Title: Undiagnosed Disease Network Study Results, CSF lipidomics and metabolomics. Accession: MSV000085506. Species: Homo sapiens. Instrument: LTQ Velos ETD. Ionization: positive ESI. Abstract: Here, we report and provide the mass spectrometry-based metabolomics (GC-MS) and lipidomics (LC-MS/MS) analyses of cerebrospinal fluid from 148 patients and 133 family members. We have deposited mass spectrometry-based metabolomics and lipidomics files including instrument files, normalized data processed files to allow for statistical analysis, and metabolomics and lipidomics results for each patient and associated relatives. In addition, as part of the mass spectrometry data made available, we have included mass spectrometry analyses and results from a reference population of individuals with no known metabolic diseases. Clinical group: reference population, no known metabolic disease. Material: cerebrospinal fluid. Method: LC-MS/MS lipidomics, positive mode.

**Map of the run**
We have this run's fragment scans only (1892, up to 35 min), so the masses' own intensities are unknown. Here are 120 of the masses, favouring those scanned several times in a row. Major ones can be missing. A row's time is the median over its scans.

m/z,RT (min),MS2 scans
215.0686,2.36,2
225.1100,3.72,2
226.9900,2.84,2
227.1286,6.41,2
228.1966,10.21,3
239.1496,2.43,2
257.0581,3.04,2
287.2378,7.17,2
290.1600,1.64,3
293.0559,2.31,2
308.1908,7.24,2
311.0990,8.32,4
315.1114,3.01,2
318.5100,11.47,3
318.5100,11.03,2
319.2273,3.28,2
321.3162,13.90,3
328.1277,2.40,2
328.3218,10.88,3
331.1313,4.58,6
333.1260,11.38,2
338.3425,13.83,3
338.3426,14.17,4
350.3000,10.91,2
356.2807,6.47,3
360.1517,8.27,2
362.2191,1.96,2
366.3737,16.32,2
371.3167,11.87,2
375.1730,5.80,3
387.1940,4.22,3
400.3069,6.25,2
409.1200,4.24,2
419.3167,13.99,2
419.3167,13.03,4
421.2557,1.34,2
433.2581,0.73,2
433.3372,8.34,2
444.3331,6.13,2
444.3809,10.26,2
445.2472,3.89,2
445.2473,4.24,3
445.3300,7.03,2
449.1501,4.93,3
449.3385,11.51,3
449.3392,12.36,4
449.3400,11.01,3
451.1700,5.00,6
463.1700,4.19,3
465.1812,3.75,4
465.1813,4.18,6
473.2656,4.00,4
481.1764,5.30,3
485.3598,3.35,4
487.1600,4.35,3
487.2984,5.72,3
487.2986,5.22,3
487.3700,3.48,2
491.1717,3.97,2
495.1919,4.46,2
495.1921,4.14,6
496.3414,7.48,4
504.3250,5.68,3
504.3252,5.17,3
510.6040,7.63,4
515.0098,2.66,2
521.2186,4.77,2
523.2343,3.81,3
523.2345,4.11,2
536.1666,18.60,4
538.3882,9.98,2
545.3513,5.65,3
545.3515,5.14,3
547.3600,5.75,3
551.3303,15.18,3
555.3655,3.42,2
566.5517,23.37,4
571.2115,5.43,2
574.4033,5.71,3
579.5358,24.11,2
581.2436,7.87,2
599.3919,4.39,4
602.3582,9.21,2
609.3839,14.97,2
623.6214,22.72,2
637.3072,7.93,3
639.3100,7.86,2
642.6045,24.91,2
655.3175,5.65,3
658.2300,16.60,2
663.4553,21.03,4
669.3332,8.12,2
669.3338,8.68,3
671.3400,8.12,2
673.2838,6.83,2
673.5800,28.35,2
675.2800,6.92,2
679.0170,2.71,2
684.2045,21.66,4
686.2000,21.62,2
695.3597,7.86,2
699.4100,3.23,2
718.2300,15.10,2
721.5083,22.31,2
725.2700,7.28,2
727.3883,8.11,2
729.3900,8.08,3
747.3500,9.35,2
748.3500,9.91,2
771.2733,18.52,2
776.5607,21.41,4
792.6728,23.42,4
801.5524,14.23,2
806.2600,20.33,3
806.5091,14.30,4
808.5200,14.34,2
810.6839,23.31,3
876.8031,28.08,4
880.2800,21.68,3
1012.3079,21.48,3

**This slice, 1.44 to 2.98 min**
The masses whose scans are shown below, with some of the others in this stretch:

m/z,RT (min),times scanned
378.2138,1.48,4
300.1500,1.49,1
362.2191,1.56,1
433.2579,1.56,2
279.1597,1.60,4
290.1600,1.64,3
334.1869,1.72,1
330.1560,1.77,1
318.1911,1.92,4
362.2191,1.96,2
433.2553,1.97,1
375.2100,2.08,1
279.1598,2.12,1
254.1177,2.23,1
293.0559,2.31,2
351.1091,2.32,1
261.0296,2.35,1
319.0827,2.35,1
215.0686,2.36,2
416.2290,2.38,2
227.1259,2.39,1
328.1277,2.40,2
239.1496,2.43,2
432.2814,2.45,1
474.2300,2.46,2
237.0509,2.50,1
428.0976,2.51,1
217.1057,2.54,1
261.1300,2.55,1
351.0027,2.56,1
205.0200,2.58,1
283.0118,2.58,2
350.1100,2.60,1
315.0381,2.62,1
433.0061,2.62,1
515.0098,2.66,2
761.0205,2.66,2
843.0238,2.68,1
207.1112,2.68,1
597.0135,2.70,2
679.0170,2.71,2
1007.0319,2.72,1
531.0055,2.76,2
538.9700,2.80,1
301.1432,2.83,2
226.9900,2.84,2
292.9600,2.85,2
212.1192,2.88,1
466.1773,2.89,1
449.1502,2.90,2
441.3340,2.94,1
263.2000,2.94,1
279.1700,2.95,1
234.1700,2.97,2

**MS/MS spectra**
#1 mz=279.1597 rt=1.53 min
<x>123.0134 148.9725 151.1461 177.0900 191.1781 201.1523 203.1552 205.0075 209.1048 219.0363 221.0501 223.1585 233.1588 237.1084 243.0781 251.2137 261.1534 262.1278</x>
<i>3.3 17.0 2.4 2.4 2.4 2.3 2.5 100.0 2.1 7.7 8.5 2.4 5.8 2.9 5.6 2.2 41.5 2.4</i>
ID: Tentative composition C16H23O4+. Some main peaks are unassigned, so the spectrum may be mixed.

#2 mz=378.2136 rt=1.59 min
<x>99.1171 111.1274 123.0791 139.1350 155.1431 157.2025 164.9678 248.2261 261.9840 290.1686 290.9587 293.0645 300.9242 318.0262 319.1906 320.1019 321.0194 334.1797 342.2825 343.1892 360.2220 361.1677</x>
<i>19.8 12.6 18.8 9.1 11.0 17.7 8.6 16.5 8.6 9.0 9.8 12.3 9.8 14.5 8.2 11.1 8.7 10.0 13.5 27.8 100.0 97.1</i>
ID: Tentative composition C17H32NO8+. This scan alone may not settle the call. Some main peaks are unassigned, so the spectrum may be mixed.

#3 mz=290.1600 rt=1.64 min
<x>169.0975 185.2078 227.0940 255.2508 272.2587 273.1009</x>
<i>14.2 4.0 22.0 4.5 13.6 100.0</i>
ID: Composition C13H24NO6+; not identified further. This scan alone may not settle the call. Some main peaks are unassigned, so the spectrum may be mixed.

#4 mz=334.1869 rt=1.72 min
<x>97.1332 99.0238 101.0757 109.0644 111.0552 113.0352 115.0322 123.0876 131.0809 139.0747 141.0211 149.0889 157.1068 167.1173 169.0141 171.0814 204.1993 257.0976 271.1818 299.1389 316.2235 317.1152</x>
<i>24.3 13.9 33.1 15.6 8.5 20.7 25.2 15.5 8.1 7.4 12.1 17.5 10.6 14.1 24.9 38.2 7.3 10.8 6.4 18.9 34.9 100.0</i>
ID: By mass alone: 113.0352 C4H5N2O2+, 111.0552 C5H7N2O+.

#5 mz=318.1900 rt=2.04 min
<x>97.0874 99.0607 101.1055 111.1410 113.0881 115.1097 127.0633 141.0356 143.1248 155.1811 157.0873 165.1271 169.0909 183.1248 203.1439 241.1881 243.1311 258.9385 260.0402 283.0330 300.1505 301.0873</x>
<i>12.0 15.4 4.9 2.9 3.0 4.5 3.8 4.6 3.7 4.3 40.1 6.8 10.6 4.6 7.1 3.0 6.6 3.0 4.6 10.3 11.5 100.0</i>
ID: Composition C15H28NO6+; not identified further. This scan alone may not settle the call. Some main peaks are unassigned, so the spectrum may be mixed.

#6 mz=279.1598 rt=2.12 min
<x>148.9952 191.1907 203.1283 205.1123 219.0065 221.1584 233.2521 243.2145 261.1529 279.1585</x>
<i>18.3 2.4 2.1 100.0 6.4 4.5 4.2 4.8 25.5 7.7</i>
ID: Composition C16H23O4+; not identified further. This scan alone may not settle the call. Some main peaks are unassigned, so the spectrum may be mixed.

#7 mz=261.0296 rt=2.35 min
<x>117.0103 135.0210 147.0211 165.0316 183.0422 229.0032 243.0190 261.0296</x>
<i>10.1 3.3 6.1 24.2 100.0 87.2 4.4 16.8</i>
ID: Likely metal adduct ion. Estimated probability 0.72.

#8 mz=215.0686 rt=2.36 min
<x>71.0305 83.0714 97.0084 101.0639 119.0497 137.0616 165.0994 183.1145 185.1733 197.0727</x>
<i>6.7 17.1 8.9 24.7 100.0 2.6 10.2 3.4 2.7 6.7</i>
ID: Tentative composition C11H12NaO3+. This scan alone may not settle the call. Estimated probability 0.73.
Peak formulas, by exact mass:
119.0497 C8H7O+ (loss of C3H5NaO2)

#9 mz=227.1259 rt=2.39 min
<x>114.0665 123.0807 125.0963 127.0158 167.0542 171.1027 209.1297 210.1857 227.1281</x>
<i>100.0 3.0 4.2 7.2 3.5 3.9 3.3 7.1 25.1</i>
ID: Possibly a dimer of the ion at 114.0665. By mass alone: 114.0665 C4H8N3O+. Tentative formulas, best first: C8H15N6O2+, score 0.10.

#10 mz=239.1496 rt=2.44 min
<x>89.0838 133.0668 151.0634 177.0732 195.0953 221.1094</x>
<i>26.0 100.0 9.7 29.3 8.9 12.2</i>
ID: Composition C10H23O6+; not identified further. This scan alone may not settle the call. Some main peaks are unassigned, so the spectrum may be mixed.

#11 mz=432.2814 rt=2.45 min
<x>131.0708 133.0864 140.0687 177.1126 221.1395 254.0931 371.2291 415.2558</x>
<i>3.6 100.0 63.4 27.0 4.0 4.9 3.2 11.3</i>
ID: Likely Nonaethylene glycol, OCCOCCOCCOCCOCCOCCOCCOCCOCCO (C18H38O10, [M+NH4]+). Estimated probability 0.88. Class: Organooxygen compounds.
Peak formulas, by exact mass:
133.0864 C6H13O3+ (*CCOCCOCCO)
177.1126 C8H17O4+ (*CCOCCOCCOCCO)
221.1395 C10H21O5+ (*CCOCCOCCOCCOCCO)
415.2558 C18H39O10+ (loss of NH3)
Structure candidates for C18H38O10 [M+NH4]+, most likely first:
Nonaethylene glycol, OCCOCCOCCOCCOCCOCCOCCOCCOCCO, p=0.88
none of these, p=0.12

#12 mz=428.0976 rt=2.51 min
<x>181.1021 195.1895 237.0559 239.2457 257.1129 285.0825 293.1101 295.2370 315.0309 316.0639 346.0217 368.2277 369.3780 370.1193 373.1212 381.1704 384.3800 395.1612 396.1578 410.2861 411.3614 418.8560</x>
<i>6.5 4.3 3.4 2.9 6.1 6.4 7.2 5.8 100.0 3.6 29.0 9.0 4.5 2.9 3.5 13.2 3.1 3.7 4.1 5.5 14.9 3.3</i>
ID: Tentative composition C21H23BrN3O2+. This scan alone may not settle the call. Some main peaks are unassigned, so the spectrum may be mixed.

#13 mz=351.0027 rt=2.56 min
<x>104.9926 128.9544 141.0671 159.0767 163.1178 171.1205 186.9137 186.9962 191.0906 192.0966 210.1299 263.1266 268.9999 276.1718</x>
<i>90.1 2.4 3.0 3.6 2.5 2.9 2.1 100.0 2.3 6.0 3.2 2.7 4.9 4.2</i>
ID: Probably not a sample metabolite as such: salt cluster ion, C8H12O8Na5+. Estimated probability 0.97.

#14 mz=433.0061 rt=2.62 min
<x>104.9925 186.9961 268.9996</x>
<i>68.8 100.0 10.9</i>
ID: Probably not a sample metabolite as such: salt cluster ion, C10H15O10Na6+. Estimated probability 0.87.

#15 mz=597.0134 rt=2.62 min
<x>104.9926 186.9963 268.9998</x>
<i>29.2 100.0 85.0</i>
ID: Probably not a sample metabolite as such: salt cluster ion, C14H21O14Na8+. Estimated probability 0.94.

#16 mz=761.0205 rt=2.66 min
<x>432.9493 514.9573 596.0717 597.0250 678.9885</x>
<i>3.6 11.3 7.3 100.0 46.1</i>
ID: Probably not a sample metabolite as such: salt cluster ion, C18H27O18Na10+. This scan alone may not settle the call. Estimated probability 0.84.

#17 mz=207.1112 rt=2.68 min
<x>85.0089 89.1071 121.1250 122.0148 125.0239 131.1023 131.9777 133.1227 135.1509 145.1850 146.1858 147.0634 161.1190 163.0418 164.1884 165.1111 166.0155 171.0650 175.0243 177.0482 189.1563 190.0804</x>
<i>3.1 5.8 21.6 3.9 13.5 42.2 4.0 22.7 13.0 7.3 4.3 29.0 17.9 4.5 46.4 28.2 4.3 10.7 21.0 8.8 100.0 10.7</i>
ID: By mass alone: 133.1227 C7H17O2+, 89.1071 C4H13N2+.

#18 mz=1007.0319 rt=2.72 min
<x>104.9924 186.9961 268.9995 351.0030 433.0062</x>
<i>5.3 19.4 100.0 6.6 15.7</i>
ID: Probably not a sample metabolite as such: salt cluster ion, C24H36O24Na13+. Estimated probability 0.54.

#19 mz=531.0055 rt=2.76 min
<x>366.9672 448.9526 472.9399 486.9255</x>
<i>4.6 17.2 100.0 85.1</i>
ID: Likely inorganic or metal-containing ion. This scan alone may not settle the call. Estimated probability 0.58.

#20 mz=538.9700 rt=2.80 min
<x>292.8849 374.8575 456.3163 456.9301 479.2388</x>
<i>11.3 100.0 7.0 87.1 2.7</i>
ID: Likely inorganic or metal-containing ion. This scan alone may not settle the call. Estimated probability 0.78.

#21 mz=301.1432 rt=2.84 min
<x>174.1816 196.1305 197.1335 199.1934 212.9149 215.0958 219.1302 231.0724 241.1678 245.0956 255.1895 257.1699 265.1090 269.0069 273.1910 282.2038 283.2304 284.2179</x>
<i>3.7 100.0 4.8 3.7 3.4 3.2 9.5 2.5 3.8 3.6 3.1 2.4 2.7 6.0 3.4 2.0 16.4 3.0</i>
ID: Tentative composition C16H22NaO4+. This ion alone may not settle the call.

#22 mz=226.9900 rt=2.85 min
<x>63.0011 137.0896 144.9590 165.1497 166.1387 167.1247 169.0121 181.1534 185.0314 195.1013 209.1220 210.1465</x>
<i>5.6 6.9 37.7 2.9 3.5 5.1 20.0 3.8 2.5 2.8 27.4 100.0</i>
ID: Likely inorganic or metal-containing ion. This scan alone may not settle the call. Estimated probability 0.62.

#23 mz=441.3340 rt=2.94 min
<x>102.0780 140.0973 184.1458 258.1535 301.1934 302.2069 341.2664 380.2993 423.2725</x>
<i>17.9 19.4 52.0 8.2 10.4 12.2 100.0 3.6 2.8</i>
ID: Tentative composition C24H45N2O5+. This scan alone may not settle the call.

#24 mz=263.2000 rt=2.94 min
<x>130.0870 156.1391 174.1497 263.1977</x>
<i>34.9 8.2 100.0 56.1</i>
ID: Tentative composition C12H27N2O4+. Estimated probability 0.71.
Peak formulas, by exact mass:
130.0870 C6H12NO2+
156.1391 C9H18NO+
174.1497 C9H20NO2+ (loss of C3H7NO2)
263.1977 C12H27N2O4+ precursor
Structure candidates for C12H26N2O4 [M+H]+, most likely first:
1,4,10,13-Tetraoxa-7,16-diazacyclooctadecane, C1COCCOCCNCCOCCOCCN1, p=0.13
none of these, p=0.87

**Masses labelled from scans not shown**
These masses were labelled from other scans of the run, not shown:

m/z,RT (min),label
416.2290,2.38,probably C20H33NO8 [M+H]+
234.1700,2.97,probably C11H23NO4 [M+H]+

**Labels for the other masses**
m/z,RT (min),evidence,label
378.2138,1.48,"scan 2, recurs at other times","tentatively C17H32NO8+ (the spectrum may be mixed) (perhaps background, or a peak's tail)"
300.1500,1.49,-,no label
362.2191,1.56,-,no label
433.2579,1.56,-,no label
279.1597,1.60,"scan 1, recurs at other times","tentatively C16H23O4+ (the spectrum may be mixed) (perhaps background, or a peak's tail)"
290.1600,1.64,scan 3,probably C13H24NO6+ (the spectrum may be mixed)
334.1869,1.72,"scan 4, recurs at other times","no label (perhaps background, or a peak's tail)"
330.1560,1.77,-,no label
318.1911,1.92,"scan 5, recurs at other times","probably C15H28NO6+ (the spectrum may be mixed) (perhaps background, or a peak's tail)"
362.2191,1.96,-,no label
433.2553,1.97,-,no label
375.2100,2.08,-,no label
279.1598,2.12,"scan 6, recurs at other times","probably C16H23O4+ (the spectrum may be mixed) (perhaps background, or a peak's tail)"
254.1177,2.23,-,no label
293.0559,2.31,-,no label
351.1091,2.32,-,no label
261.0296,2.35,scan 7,probably a metal adduct ion
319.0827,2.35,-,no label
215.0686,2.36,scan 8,tentatively C11H12NaO3+
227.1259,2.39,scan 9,no label
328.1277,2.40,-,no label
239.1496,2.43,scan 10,probably C10H23O6+ (the spectrum may be mixed)
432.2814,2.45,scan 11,"likely Nonaethylene glycol, C18H38O10 [M+NH4]+, usually a lab contaminant"
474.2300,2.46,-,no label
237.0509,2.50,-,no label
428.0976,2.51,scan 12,tentatively C21H23BrN3O2+ (the spectrum may be mixed)
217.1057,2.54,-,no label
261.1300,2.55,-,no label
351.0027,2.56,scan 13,probably a salt cluster ion
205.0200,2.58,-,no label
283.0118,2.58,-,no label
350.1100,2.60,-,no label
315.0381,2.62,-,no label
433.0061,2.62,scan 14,probably a salt cluster ion
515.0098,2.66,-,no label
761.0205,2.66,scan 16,probably a salt cluster ion
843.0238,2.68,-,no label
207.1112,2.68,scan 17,no label
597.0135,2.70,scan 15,probably a salt cluster ion
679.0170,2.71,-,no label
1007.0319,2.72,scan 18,probably a salt cluster ion
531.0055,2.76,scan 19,probably an inorganic or metal-containing ion
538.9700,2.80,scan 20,probably an inorganic or metal-containing ion
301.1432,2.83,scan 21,tentatively C16H22NaO4+
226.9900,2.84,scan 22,probably an inorganic or metal-containing ion
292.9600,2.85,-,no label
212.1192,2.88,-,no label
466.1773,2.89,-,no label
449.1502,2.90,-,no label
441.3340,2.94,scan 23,tentatively C24H45N2O5+
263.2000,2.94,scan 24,tentatively C12H27N2O4+
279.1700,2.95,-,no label